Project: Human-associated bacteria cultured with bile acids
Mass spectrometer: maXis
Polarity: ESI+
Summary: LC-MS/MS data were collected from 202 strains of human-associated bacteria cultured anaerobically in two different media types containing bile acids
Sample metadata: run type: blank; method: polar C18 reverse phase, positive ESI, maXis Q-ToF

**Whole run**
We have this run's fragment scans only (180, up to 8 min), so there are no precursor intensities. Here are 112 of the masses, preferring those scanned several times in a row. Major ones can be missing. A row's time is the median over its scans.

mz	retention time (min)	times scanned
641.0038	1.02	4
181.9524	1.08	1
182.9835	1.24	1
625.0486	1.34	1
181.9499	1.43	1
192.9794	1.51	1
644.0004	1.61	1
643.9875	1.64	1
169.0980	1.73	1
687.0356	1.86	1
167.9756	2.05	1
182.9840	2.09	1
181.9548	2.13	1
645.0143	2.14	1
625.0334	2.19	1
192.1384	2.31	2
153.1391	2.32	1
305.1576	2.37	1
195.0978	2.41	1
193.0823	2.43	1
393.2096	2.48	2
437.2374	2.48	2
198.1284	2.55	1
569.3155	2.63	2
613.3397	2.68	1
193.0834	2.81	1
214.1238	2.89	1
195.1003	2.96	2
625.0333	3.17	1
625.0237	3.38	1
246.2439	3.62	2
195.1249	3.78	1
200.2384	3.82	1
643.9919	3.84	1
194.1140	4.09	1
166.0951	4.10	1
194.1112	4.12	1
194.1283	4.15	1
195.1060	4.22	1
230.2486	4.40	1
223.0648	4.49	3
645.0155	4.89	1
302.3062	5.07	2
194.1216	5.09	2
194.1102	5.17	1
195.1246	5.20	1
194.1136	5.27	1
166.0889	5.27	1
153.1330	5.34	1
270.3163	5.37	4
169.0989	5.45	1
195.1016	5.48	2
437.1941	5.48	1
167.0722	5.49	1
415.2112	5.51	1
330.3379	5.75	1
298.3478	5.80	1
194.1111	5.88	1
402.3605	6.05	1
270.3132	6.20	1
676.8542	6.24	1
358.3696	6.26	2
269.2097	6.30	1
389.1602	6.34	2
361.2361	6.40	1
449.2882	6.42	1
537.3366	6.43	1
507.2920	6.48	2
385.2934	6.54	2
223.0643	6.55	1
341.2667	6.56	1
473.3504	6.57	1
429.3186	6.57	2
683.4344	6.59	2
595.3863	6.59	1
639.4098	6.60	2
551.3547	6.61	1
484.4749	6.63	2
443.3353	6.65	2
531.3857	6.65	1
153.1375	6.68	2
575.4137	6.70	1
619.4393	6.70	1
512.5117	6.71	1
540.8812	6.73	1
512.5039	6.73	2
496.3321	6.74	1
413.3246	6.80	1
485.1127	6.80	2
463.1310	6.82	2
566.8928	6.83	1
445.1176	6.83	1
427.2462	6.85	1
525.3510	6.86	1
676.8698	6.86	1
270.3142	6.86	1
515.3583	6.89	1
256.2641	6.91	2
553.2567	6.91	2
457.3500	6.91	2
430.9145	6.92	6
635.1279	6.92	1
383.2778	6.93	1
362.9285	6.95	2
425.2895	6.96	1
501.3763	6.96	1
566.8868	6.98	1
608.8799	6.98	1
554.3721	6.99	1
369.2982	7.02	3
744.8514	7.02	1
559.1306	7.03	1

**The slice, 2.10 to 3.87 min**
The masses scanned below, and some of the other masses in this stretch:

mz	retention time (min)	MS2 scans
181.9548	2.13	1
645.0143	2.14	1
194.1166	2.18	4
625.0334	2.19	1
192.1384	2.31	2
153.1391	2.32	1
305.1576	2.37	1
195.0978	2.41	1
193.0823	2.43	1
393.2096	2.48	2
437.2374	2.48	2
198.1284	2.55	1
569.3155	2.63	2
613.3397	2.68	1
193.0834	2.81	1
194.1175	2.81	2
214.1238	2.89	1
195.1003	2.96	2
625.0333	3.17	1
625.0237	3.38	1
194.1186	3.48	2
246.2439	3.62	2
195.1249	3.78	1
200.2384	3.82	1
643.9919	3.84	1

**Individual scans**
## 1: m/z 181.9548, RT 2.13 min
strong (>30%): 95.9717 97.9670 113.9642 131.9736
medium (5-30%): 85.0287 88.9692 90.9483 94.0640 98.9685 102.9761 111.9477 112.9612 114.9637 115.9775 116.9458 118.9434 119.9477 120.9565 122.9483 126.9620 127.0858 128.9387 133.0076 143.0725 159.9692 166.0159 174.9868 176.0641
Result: Reads as inorganic or metal-containing ion.

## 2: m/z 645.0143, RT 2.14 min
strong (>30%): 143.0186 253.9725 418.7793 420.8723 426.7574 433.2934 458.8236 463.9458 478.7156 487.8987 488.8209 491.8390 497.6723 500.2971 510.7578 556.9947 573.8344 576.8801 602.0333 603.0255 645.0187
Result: Reads as inorganic or metal-containing ion.

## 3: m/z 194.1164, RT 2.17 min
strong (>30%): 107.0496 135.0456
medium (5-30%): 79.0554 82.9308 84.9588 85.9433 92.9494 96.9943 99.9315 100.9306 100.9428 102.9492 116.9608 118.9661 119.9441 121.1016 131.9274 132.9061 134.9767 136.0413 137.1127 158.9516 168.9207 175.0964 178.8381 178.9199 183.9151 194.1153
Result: The ion is C11H16NO2+. This scan alone may not settle the call.

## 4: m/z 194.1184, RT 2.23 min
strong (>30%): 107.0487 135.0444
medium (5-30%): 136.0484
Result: The ion is C11H16NO2+. This scan alone may not settle the call.
Peak assignments:
107.0487 C7H7O+ (loss of C4H9NO)
135.0444 C8H7O2+ (loss of C3H9N)

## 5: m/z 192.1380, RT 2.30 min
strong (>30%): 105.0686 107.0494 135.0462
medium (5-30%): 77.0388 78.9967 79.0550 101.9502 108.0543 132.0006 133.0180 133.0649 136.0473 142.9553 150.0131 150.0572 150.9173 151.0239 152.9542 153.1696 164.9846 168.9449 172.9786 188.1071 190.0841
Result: The ion is C12H18NO+. Much of the strong signal is not assigned to this ion.

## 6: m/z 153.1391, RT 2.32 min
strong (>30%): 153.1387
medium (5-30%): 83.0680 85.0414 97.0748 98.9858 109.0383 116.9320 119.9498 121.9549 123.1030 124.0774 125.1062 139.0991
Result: The ion is C9H17N2+. This scan alone may not settle the call.

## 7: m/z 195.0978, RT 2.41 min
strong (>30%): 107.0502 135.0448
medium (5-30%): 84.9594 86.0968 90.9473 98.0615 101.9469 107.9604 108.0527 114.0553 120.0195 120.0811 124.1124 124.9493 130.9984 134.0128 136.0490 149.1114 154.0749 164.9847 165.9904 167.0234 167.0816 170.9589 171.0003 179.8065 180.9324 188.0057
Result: No annotation.

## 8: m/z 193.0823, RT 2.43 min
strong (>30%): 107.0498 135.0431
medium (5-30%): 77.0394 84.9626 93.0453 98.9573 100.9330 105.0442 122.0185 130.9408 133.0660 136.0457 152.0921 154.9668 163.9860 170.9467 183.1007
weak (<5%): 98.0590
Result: Best ion formula, uncertain: C9H14NaO3+. This scan alone may not settle the call.

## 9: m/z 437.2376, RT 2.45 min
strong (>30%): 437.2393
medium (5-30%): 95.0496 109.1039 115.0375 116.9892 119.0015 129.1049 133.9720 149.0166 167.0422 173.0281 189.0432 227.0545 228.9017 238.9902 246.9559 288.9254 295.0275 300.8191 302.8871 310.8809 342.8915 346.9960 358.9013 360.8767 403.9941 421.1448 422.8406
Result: Best ion formula, uncertain: C19H34N4NaO6+. This ion alone may not settle the call.

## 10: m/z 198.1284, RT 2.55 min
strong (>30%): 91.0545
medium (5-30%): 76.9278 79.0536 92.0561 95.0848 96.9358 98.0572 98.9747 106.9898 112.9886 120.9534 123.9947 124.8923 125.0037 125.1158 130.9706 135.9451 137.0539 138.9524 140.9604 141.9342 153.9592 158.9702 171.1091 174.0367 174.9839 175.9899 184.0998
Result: Best ion formula, uncertain: C14H16N+.
Peak assignments:
79.0536 C6H7+
91.0545 C7H7+
95.0848 C7H11+

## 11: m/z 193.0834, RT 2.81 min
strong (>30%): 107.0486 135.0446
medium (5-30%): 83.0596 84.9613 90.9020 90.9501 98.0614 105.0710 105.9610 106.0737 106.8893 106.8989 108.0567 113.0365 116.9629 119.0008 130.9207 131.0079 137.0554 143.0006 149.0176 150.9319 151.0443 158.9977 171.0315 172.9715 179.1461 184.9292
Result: The ion is C9H14NaO3+. This ion alone may not settle the call.

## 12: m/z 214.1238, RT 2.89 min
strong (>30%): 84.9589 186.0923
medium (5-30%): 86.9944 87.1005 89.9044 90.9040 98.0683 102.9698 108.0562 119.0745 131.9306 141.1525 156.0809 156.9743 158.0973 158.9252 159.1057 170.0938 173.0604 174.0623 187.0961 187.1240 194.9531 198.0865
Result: The ion is C14H16NO+. This scan alone may not settle the call. Much of the strong signal is not assigned to this ion.

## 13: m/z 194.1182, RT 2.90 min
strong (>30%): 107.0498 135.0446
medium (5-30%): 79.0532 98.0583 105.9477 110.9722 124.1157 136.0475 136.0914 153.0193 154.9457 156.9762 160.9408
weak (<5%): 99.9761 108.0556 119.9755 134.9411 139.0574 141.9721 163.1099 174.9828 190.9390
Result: The ion is C11H16NO2+. This scan alone may not settle the call.
Peak assignments:
107.0498 C7H7O+ (loss of C4H9NO)
135.0446 C8H7O2+ (loss of C3H9N)

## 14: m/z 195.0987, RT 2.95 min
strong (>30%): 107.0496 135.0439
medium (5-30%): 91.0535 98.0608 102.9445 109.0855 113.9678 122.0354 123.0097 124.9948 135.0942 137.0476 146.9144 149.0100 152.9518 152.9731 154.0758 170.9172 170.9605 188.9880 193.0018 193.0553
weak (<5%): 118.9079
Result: No annotation.

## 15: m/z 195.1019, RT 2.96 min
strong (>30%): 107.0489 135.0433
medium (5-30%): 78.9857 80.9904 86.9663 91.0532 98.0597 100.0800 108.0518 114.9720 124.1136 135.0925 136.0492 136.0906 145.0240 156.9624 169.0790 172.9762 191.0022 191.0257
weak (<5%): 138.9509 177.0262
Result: Best ion formula, uncertain: C11H15O3+.
Peak assignments:
91.0532 C7H7+
107.0489 C7H7O+ (loss of C4H8O2)
135.0433 C8H7O2+ (loss of C3H8O)

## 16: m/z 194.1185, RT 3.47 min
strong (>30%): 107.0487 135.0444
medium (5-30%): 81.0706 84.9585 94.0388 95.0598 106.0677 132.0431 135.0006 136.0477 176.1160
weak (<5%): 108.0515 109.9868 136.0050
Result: The ion is C11H16NO2+. This scan alone may not settle the call.
Peak assignments:
81.0706 C6H9+
107.0487 C7H7O+ (loss of C4H9NO)
135.0444 C8H7O2+ (loss of C3H9N)

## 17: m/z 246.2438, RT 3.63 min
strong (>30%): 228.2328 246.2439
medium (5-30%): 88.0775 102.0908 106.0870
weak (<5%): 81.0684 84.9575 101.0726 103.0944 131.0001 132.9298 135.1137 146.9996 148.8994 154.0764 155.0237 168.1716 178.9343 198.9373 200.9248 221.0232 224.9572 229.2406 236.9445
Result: The ion is C14H32NO2+. This scan alone may not settle the call.
Peak assignments:
102.0908 C5H12NO+
106.0870 C4H12NO2+
228.2328 C14H30NO+ (loss of H2O)
246.2439 C14H32NO2+ precursor

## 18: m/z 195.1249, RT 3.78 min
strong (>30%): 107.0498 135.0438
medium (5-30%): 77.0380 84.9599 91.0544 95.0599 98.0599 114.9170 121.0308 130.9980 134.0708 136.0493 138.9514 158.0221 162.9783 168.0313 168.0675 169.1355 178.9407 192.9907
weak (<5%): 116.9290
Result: Small ions: 134.0708 C7H8N3+, 95.0599 C5H7N2+.

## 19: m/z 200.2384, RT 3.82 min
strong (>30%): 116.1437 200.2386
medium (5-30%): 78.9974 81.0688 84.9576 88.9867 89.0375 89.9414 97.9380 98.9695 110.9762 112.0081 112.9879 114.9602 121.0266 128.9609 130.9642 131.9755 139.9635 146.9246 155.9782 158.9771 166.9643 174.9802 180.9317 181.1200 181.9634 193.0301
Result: Best ion formula, uncertain: C13H30N+. This scan alone may not settle the call.

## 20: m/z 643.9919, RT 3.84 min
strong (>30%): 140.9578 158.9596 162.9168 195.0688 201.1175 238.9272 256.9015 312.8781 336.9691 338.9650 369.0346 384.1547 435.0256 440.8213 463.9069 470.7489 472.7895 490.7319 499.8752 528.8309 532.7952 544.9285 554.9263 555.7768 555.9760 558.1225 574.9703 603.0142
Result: Reads as inorganic or metal-containing ion.

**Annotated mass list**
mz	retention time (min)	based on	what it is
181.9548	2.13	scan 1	probably an inorganic or metal-containing ion
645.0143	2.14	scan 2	probably an inorganic or metal-containing ion
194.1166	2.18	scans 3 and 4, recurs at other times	probably C11H16NO2+ (perhaps background, or a peak's tail)
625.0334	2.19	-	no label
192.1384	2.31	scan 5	probably C12H18NO+ (the spectrum may be mixed)
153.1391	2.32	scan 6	probably C9H17N2+
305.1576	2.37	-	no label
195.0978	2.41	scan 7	no label
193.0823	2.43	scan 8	tentatively C9H14NaO3+
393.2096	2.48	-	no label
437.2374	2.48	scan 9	tentatively C19H34N4NaO6+
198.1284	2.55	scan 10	tentatively C14H16N+
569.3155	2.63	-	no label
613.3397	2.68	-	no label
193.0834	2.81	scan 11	probably C9H14NaO3+
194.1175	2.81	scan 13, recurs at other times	probably C11H16NO2+ (perhaps background, or a peak's tail)
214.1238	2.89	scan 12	probably C14H16NO+ (the spectrum may be mixed)
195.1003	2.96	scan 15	tentatively C11H15O3+
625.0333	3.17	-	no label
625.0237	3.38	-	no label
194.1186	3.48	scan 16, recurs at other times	probably C11H16NO2+ (perhaps background, or a peak's tail)
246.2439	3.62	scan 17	probably C14H32NO2+
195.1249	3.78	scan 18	no label
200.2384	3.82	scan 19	tentatively C13H30N+
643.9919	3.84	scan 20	probably an inorganic or metal-containing ion